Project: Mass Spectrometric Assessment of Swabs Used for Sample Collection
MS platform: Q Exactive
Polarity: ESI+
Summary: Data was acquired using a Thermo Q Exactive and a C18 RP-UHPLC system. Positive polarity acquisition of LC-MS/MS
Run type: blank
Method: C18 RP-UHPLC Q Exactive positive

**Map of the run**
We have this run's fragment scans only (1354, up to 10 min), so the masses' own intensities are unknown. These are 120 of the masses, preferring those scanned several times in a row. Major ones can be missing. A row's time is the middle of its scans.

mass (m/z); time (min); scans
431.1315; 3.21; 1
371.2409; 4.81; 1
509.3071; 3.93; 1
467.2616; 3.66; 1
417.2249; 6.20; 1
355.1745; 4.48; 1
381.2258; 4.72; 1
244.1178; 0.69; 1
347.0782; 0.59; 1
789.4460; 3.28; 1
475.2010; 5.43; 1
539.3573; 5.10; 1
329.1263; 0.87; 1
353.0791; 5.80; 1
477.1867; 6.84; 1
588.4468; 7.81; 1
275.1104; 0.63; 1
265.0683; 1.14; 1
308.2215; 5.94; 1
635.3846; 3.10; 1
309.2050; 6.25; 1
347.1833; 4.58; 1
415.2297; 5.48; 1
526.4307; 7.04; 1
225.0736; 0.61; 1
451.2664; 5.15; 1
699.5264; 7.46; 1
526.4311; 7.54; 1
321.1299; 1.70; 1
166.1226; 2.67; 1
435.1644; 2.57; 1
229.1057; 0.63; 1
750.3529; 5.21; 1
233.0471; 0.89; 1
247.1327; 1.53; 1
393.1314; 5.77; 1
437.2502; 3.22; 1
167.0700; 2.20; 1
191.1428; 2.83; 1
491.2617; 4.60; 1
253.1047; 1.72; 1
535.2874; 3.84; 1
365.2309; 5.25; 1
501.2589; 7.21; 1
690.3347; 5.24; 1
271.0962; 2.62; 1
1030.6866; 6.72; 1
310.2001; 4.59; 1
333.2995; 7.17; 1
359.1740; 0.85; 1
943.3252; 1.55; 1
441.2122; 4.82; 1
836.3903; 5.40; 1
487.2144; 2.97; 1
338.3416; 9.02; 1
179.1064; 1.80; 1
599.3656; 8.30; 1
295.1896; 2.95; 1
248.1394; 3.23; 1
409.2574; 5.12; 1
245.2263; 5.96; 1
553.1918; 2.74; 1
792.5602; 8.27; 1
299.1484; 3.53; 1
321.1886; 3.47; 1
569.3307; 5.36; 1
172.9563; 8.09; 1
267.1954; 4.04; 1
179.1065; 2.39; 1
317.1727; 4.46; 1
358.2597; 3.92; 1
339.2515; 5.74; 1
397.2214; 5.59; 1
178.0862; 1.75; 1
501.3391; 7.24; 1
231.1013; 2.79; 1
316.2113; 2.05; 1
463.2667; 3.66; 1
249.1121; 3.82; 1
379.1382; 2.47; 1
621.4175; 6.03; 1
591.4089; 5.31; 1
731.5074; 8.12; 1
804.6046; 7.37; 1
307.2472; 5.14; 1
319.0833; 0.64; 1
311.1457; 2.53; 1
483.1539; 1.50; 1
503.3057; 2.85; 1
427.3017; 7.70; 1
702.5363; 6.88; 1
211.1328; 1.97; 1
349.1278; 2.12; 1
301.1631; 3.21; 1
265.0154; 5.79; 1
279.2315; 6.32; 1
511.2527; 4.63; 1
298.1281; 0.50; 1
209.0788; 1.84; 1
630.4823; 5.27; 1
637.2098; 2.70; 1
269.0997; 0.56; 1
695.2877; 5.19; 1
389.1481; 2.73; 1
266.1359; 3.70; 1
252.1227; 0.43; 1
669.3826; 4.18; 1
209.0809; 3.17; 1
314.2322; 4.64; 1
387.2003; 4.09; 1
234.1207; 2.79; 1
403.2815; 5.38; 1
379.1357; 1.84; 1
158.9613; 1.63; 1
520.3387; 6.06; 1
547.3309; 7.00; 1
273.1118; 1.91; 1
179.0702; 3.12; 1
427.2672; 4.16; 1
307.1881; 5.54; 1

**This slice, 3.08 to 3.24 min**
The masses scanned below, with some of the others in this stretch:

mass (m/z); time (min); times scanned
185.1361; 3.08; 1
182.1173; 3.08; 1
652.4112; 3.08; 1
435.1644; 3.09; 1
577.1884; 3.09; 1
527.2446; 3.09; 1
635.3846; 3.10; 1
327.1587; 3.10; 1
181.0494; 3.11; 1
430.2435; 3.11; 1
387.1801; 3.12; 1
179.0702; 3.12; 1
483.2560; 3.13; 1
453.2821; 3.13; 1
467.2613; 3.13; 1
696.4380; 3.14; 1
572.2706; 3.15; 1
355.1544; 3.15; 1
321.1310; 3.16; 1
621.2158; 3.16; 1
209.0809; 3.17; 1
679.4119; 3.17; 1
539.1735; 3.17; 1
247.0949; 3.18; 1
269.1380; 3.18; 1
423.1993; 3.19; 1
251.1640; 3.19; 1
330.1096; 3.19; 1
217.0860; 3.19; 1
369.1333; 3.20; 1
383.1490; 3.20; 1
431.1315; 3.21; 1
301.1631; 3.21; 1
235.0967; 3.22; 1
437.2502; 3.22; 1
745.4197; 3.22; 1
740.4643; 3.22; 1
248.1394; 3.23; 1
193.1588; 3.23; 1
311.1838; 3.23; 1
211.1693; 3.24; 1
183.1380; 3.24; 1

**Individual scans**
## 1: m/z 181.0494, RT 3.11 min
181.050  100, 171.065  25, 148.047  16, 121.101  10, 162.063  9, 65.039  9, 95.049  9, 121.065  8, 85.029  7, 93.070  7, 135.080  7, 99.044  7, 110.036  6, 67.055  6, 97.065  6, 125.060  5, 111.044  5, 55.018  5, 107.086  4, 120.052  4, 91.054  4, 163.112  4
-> Tentatively Syringic acid, COc1cc(C(=O)O)cc(OC)c1O (C9H10O5, [M+H-H2O]+). (p = 0.70). Class: Benzene and substituted derivatives.
Candidates for C9H10O5 [M+H-H2O]+, with the chance of each: Syringic acid, COc1cc(C(=O)O)cc(OC)c1O 70% | not listed 30%
Annotated peaks: 55.018 C3H3O+ | 65.039 C5H5+ | 67.055 C5H7+ | 85.029 C4H5O2+ | 91.054 C7H7+ | 93.070 C7H9+ | 95.049 C6H7O+ | 97.065 C6H9O+ | 99.044 C5H7O2+ | 110.036 C6H6O2+• | 111.044 C6H7O2+ | 125.060 C7H9O2+ | 181.050 C9H9O4+ (precursor)

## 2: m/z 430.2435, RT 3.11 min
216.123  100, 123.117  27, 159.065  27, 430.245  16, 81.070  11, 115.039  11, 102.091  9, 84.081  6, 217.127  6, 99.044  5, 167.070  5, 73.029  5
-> Likely COC(=O)CCC(=O)OCCN1C(C)(C)CC(OC(=O)CCC(=O)OC)CC1(C)C (C21H35NO8, [M+H]+). (p = 0.77). Class: Carboxylic acids and derivatives.
Candidates for C21H35NO8 [M+H]+, with the chance of each: COC(=O)CCC(=O)OCCN1C(C)(C)CC(OC(=O)CCC(=O)OC)CC1(C)C 77% | not listed 23%
Annotated peaks: 73.029 C3H5O2+ | 81.070 C6H9+ | 84.081 C5H10N+ tetrahydropyridinium (piperidine type) | 99.044 C5H7O2+ | 102.091 C5H12NO+ | 115.039 C5H7O3+ (*C(=O)CCC(=O)OC) | 123.117 C9H15+ | 159.065 C7H11O4+ (*CCOC(=O)CCC(=O)OC) | 167.070 C9H11O3+ | 216.123 C10H18NO4+ | 430.245 C21H36NO8+ (precursor)

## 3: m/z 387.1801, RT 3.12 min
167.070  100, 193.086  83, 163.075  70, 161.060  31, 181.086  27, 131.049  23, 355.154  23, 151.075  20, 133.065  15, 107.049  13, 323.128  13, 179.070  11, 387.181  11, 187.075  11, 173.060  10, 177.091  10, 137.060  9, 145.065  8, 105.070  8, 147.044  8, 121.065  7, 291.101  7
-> Ion formula C22H27O6+; adduct and structure open. (p = 0.95).
Candidates for C22H28O7 [M+H-H2O]+, with the chance of each: COCC=Cc1ccc(OC(CO)Cc2cc(OC)c(O)c(OC)c2)c(OC)c1 (in silico) 12% | COCC=Cc1ccc(OC(COC)C(O)c2ccc(O)c(OC)c2)c(OC)c1 8% | not listed 80%
Annotated peaks: 105.070 C8H9+ | 107.049 C7H7O+ | 121.065 C8H9O+ | 131.049 C9H7O+ | 133.065 C9H9O+ | 137.060 C8H9O2+ | 145.065 C10H9O+ | 147.044 C9H7O2+ | 151.075 C9H11O2+ | 161.060 C10H9O2+ | 163.075 C10H11O2+ | 167.070 C9H11O3+ | 173.060 C11H9O2+ | 177.091 C11H13O2+ | 179.070 C10H11O3+ | 181.086 C10H13O3+ | 187.075 C12H11O2+ | 193.086 C11H13O3+ | 291.101 C19H15O3+ | 323.128 C20H19O4+ | 355.154 C21H23O5+ | 387.181 C22H27O6+ (precursor)

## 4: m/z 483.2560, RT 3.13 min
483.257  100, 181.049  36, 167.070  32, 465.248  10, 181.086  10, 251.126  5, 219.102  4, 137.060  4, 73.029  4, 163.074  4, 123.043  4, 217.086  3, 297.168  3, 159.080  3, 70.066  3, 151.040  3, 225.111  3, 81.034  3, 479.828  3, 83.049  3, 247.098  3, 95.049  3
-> Ion formula probably C23H40NaO9+. This spectrum alone may not be enough to confirm it. (p = 0.51).
Annotated peaks: 73.029 C3H5O2+ | 81.034 C5H5O+ | 83.049 C5H7O+ | 95.049 C6H7O+ | 137.060 C8H9O2+ | 151.040 C8H7O3+ | 159.080 C11H11O+ | 167.070 C9H11O3+ | 181.049 C9H9O4+ | 181.086 C10H13O3+ | 217.086 C13H13O3+ | 219.102 C13H15O3+ | 225.111 C10H18NaO4+ | 251.126 C12H20NaO4+ | 297.168 C14H26NaO5+ | 465.248 C23H38NaO8+ | 483.257 C23H40NaO9+ (precursor)

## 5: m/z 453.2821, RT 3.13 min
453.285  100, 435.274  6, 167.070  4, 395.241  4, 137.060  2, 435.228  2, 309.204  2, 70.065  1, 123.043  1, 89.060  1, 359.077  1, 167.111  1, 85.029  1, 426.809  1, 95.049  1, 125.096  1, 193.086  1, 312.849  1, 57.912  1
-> By mass alone: 137.060 C8H9O2+, 95.049 C6H7O+, 89.060 C4H9O2+, 85.029 C4H5O2+, 70.065 C4H8N+. Commonly read as 89.060 (polyethylene glycol unit), 70.065 (proline immonium), though other structures fit.

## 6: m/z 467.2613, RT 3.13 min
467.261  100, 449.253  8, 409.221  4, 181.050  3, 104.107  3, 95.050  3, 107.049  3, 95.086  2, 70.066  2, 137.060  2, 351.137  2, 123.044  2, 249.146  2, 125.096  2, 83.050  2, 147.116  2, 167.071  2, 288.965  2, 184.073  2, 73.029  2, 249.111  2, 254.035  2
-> By mass alone: 167.071 C9H11O3+, 147.116 C11H15+, 125.096 C8H13O+, 107.049 C7H7O+, 104.107 C5H14NO+, 95.050 C6H7O+, 83.050 C5H7O+, 73.029 C3H5O2+, 70.066 C4H8N+. Commonly read as 104.107 (choline), 70.066 (proline immonium), though other structures fit.

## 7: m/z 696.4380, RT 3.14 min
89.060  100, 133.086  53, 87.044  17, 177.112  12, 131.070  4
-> Likely HO-PEG15-OH, OCCOCCOCCOCCOCCOCCOCCOCCOCCOCCOCCOCCOCCOCCOCCO (C30H62O16, [M+NH4]+). (p = 0.89). Class: Organooxygen compounds.
Candidates for C30H62O16 [M+NH4]+, with the chance of each: HO-PEG15-OH, OCCOCCOCCOCCOCCOCCOCCOCCOCCOCCOCCOCCOCCOCCOCCO 89% | not listed 11%
Annotated peaks: 87.044 C4H7O2+ | 89.060 C4H9O2+ (*CCOCCO) | 131.070 C6H11O3+ | 133.086 C6H13O3+ (*CCOCCOCCO) | 177.112 C8H17O4+ (*CCOCCOCCOCCO)

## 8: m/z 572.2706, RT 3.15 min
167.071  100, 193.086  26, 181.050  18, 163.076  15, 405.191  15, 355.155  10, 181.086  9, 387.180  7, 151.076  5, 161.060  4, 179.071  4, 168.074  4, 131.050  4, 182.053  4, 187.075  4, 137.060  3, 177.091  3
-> Tentatively Ssioriside, COc1cc(CC(CO)C(COC2OCC(O)C(O)C2O)Cc2cc(OC)c(O)c(OC)c2)cc(OC)c1O or a related isomer (C27H38O12, [M+NH4]+). (p = 0.68). Class: Lignan glycosides.
Annotated peaks: 151.076 C9H11O2+ | 161.060 C10H9O2+ | 163.076 C10H11O2+ | 167.071 C9H11O3+ | 179.071 C10H11O3+ | 181.050 C9H9O4+ | 181.086 C10H13O3+ | 193.086 C11H13O3+ | 405.191 C22H29O7+

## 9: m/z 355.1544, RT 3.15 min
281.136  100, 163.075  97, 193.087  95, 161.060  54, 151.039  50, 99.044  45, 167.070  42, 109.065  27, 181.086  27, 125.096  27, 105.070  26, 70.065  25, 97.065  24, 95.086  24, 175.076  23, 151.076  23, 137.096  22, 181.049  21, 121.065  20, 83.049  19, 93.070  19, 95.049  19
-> By mass alone: 151.076 C9H11O2+, 137.096 C9H13O+, 125.096 C8H13O+, 121.065 C8H9O+, 109.065 C7H9O+, 105.070 C8H9+, 99.044 C5H7O2+, 97.065 C6H9O+, 95.086 C7H11+, 95.049 C6H7O+, 93.070 C7H9+, 83.049 C5H7O+, 70.065 C4H8N+. Commonly read as 70.065 (proline immonium), though other structures fit.

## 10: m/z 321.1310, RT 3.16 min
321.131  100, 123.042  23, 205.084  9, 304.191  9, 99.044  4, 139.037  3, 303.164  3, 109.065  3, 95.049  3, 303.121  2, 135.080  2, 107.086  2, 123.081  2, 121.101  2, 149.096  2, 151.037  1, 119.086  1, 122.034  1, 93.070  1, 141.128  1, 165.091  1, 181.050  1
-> C15H22NaO6+; most likely C15H22O6 as [M+Na]+. No structure assigned. (p = 0.92).
Annotated peaks: 93.070 C7H9+ | 95.049 C6H7O+ | 99.044 C5H7O2+ | 107.086 C8H11+ | 109.065 C7H9O+ | 119.086 C9H11+ | 121.101 C9H13+ | 123.042 C5H8NaO2+ | 123.081 C8H11O+ | 135.080 C9H11O+ | 139.037 C5H8NaO3+ | 141.128 C9H17O+ | 149.096 C10H13O+ | 151.037 C6H8NaO3+ | 165.091 C10H13O2+ | 181.050 C9H9O4+ | 205.084 C10H14NaO3+ | 303.121 C15H20NaO5+ | 321.131 C15H22NaO6+ (precursor)

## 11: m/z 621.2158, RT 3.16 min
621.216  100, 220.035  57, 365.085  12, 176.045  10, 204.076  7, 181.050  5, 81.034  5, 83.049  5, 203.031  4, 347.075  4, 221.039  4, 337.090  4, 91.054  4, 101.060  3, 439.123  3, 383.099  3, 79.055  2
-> C28H38NaO14+; most likely C28H38O14 as [M+Na]+. No structure assigned. (p = 0.95). Class: Tannins.
Candidates for C28H38O14 [M+Na]+, with the chance of each: COc1cc(C(=O)OCC2OC(OC(C=CC3(O)C4(C)COC3(C)CC(=O)C4)CO)C(O)C(O)C2O)cc(OC)c1O (in silico) 6% | COc1cc(CCCO)ccc1OC(CO)COC1OC(COC(=O)c2cc(OC)c(O)c(OC)c2)C(O)C(O)C1O (in silico) 6% | not listed 88%
Annotated peaks: 81.034 C5H5O+ | 83.049 C5H7O+ | 91.054 C7H7+ | 101.060 C5H9O2+ | 176.045 C8H9NaO3+• | 181.050 C9H9O4+ | 203.031 C9H8NaO4+ | 204.076 C10H13NaO3+• | 220.035 C9H9NaO5+• | 337.090 C14H18NaO8+ | 365.085 C15H18NaO9+ | 383.099 C17H19O10+ | 439.123 C20H23O11+ | 621.216 C28H38NaO14+ (precursor)

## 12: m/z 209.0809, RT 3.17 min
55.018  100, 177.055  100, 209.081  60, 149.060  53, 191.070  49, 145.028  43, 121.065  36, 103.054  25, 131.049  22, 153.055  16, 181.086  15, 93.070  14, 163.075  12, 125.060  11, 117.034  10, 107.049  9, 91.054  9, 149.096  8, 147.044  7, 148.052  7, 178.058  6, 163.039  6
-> Neutral formula C11H12O4 ([M+H]+); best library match Sinapaldehyde, SMILES COc1cc(C=CC=O)cc(OC)c1O. Compound class: Benzenoids / Phenols.
Annotated peaks: 55.018 C3H3O+ | 91.054 C7H7+ benzyl/tropylium | 93.070 C7H9+ | 103.054 C8H7+ | 107.049 C7H7O+ | 117.034 C8H5O+ | 121.065 C8H9O+ | 131.049 C9H7O+ | 145.028 C9H5O2+ | 147.044 C9H7O2+ coumaroyl acylium | 149.060 C9H9O2+ | 153.055 C8H9O3+ (*c1cc(OC)c(O)c(OC)c1) | 177.055 C10H9O3+ feruloyl acylium | 191.070 C11H11O3+ | 209.081 C11H13O4+ (precursor)

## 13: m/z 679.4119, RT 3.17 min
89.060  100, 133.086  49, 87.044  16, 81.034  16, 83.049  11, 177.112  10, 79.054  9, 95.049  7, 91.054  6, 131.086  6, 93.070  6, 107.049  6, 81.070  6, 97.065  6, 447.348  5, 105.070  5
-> Elutes with scan 7, and together they fit one molecule, C30H62O16, as [M+NH4]+ there and [M+H]+ here. Tentatively HO-PEG15-OH, OCCOCCOCCOCCOCCOCCOCCOCCOCCOCCOCCOCCOCCOCCOCCO (C30H62O16, [M+H]+). (p = 0.56).
Candidates for C30H62O16 [M+H]+, with the chance of each: HO-PEG15-OH, OCCOCCOCCOCCOCCOCCOCCOCCOCCOCCOCCOCCOCCOCCOCCO 56% | not listed 44%
Annotated peaks: 79.054 C6H7+ | 81.034 C5H5O+ | 81.070 C6H9+ | 83.049 C5H7O+ | 87.044 C4H7O2+ | 89.060 C4H9O2+ | 91.054 C7H7+ | 93.070 C7H9+ | 95.049 C6H7O+ | 97.065 C6H9O+ | 105.070 C8H9+ | 107.049 C7H7O+ | 131.086 C10H11+ | 133.086 C6H13O3+ | 177.112 C8H17O4+

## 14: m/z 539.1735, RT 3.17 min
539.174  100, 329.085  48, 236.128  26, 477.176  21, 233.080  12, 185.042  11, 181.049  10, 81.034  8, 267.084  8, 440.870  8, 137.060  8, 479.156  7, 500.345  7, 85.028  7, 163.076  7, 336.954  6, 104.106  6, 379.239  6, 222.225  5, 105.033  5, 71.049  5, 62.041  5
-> Ion formula probably C23H32NaO13+. (p = 0.81).
Candidates for C23H32O13 [M+Na]+, with the chance of each: COC(=O)CCc1ccc(OC)cc1OC1OC(COC(=O)CC(C)(O)CC(=O)O)C(O)C(O)C1O 10% | COc1cc(C=CCO)cc(OC)c1OC1OC(COC(=O)CC(C)(O)CC(=O)O)C(O)C(O)C1O 6% | not listed 84%
Annotated peaks: 71.049 C4H7O+ | 81.034 C5H5O+ | 85.028 C4H5O2+ | 105.033 C7H5O+ | 137.060 C8H9O2+ | 163.076 C10H11O2+ | 181.049 C9H9O4+ | 185.042 C6H10NaO5+ | 233.080 C13H13O4+ | 267.084 C11H16NaO6+ | 329.085 C12H18NaO9+ | 479.156 C23H27O11+ | 539.174 C23H32NaO13+ (precursor)

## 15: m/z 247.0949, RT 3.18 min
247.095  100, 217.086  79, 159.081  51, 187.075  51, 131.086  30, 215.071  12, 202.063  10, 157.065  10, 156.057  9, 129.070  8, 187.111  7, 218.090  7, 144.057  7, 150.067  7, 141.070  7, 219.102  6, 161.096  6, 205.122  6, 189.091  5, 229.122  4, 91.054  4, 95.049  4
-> By mass alone: 141.070 C11H9+, 131.086 C10H11+, 129.070 C10H9+, 95.049 C6H7O+, 91.054 C7H7+.

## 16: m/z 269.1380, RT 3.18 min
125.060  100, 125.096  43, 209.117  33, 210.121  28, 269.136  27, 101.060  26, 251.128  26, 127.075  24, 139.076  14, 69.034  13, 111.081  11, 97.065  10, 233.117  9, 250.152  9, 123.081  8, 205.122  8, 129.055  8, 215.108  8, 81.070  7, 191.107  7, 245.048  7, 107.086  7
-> Ion formula C14H21O5+; adduct and structure open. (p = 0.93).
Annotated peaks: 69.034 C4H5O+ | 81.070 C6H9+ | 97.065 C6H9O+ | 101.060 C5H9O2+ | 107.086 C8H11+ | 111.081 C7H11O+ | 123.081 C8H11O+ | 125.060 C7H9O2+ | 125.096 C8H13O+ | 127.075 C7H11O2+ | 129.055 C6H9O3+ | 139.076 C8H11O2+ | 191.107 C12H15O2+ | 205.122 C13H17O2+ | 209.117 C12H17O3+ | 215.108 C14H15O2+ | 233.117 C14H17O3+ | 251.128 C14H19O4+ | 269.136 C14H21O5+ (precursor)

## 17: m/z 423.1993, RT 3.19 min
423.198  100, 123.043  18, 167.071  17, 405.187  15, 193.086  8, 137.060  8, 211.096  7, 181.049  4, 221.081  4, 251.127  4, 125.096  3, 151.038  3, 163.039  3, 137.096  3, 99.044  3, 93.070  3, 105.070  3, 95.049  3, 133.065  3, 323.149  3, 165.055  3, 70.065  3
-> By mass alone: 167.071 C9H11O3+, 137.096 C9H13O+, 137.060 C8H9O2+, 125.096 C8H13O+, 105.070 C8H9+, 99.044 C5H7O2+, 95.049 C6H7O+, 93.070 C7H9+, 70.065 C4H8N+. Commonly read as 70.065 (proline immonium), though other structures fit.

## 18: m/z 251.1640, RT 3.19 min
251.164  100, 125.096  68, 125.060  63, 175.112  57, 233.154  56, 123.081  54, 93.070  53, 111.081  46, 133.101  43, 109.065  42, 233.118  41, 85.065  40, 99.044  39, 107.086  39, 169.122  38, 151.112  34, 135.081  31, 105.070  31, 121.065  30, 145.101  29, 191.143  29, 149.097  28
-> C15H23O3+; most likely C15H22O3 as [M+H]+. No structure assigned. (p = 0.80).
Annotated peaks: 85.065 C5H9O+ | 93.070 C7H9+ | 99.044 C5H7O2+ | 105.070 C8H9+ | 107.086 C8H11+ | 109.065 C7H9O+ | 111.081 C7H11O+ | 121.065 C8H9O+ | 123.081 C8H11O+ | 125.060 C7H9O2+ | 125.096 C8H13O+ | 133.101 C10H13+ | 135.081 C9H11O+ | 145.101 C11H13+ | 149.097 C10H13O+ | 151.112 C10H15O+ | 169.122 C10H17O2+ | 175.112 C12H15O+ | 191.143 C13H19O+ | 233.154 C15H21O2+ | 251.164 C15H23O3+ (precursor)

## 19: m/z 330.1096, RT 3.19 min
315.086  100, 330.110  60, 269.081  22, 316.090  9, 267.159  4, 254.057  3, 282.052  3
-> Reads as metal adduct ion. (p = 0.59)

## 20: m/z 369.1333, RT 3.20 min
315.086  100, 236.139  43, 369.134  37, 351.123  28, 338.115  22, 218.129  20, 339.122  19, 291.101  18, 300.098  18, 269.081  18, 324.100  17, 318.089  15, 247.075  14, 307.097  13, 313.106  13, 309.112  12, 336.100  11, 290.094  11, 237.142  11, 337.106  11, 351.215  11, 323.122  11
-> Ion formula C21H21O6+; adduct and structure open. (p = 0.99).
Annotated peaks: 247.075 C17H11O2+ | 269.081 C16H13O4+ | 290.094 C19H14O3+• | 291.101 C19H15O3+ | 300.098 C17H16O5+• | 307.097 C19H15O4+ | 309.112 C19H17O4+ | 313.106 C18H17O5+ | 315.086 C17H15O6+ | 318.089 C20H14O4+• | 324.100 C19H16O5+• | 336.100 C20H16O5+• | 337.106 C20H17O5+ | 338.115 C20H18O5+• | 339.122 C20H19O5+ | 351.123 C21H19O5+ | 369.134 C21H21O6+ (precursor)

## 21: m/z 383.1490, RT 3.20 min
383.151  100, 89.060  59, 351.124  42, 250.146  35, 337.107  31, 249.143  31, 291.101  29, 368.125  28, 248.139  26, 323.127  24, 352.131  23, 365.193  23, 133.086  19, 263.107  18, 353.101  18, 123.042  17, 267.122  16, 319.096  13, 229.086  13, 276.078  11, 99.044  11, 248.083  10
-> Precursor loses CH4O to 351.124, C2H6O to 337.107. By mass alone: 133.086 C6H13O3+, 99.044 C5H7O2+, 89.060 C4H9O2+. Commonly read as 133.086 (polyethylene glycol unit), 89.060 (polyethylene glycol unit), though other structures fit.

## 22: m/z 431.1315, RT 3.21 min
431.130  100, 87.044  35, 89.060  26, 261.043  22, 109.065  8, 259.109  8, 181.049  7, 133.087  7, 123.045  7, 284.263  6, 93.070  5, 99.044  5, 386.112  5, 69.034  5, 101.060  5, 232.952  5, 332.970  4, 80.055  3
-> By mass alone: 133.087 C6H13O3+, 123.045 C7H7O2+, 109.065 C7H9O+, 101.060 C5H9O2+, 99.044 C5H7O2+, 93.070 C7H9+, 89.060 C4H9O2+, 87.044 C4H7O2+, 69.034 C4H5O+. Commonly read as 133.087 (polyethylene glycol unit), 89.060 (polyethylene glycol unit), though other structures fit.

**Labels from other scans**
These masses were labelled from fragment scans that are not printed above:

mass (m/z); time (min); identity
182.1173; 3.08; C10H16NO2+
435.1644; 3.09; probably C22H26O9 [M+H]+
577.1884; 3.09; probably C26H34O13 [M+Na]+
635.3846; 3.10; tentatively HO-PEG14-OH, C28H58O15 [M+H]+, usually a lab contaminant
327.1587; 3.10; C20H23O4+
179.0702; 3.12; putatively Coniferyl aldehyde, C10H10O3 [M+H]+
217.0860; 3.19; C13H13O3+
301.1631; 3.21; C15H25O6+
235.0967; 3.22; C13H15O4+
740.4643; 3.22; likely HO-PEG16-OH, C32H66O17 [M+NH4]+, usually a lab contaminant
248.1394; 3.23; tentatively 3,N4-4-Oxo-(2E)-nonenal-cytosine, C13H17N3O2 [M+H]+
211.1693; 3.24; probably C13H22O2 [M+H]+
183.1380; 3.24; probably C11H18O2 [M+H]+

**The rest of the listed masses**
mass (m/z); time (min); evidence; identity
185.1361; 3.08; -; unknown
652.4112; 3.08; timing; probably [M+NH4]+ of the molecule that gives 635.3846 (tentatively HO-PEG14-OH), usually a lab contaminant
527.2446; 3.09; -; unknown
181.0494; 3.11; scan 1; tentatively Syringic acid, C9H10O5 [M+H-H2O]+
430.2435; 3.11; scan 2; likely COC(=O)CCC(=O)OCCN1C(C)(C)CC(OC(=O)CCC(=O)OC)CC1(C)C, C21H35NO8 [M+H]+, usually a lab contaminant
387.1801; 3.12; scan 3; C22H27O6+
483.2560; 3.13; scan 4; tentatively C23H40NaO9+
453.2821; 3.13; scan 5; unknown
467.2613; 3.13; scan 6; unknown
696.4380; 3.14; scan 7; likely HO-PEG15-OH, C30H62O16 [M+NH4]+, usually a lab contaminant
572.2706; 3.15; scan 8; tentatively Ssioriside or an isomer, C27H38O12 [M+NH4]+
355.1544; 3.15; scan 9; unknown
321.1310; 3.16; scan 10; probably C15H22O6 [M+Na]+
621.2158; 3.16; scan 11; probably C28H38O14 [M+Na]+
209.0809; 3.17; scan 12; putatively Sinapaldehyde, C11H12O4 [M+H]+
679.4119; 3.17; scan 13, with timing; probably [M+H]+ of the molecule that gives 696.4380 (likely HO-PEG15-OH), usually a lab contaminant
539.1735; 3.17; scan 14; tentatively C23H32NaO13+
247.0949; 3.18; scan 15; unknown
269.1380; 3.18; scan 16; C14H21O5+
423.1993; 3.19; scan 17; unknown
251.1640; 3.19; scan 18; probably C15H22O3 [M+H]+
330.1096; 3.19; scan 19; probably a metal adduct ion
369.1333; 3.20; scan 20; C21H21O6+
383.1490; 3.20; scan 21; unknown
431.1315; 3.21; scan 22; unknown
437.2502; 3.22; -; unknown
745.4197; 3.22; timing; probably [M+Na]+ of the molecule that gives 740.4643 (likely HO-PEG16-OH), usually a lab contaminant
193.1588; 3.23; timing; probably [M+H-H2O]+ of the molecule that gives 211.1693 (C13H22O2)
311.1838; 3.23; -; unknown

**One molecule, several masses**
- At 3.10 min, 2 masses probably come from one molecule, tentatively HO-PEG14-OH (C28H58O15), usually a lab contaminant: 635.3846 [M+H]+ and 652.4112 [M+NH4]+.
- At 3.14 min, 2 masses probably come from one molecule, likely HO-PEG15-OH (C30H62O16), usually a lab contaminant: 696.4380 [M+NH4]+ and 679.4119 [M+H]+.
- At 3.22 min, 2 masses probably come from one molecule, likely HO-PEG16-OH (C32H66O17), usually a lab contaminant: 740.4643 [M+NH4]+ and 745.4197 [M+Na]+.
- At 3.24 min, 2 masses probably come from one molecule, C13H22O2: 211.1693 [M+H]+ and 193.1588 [M+H-H2O]+.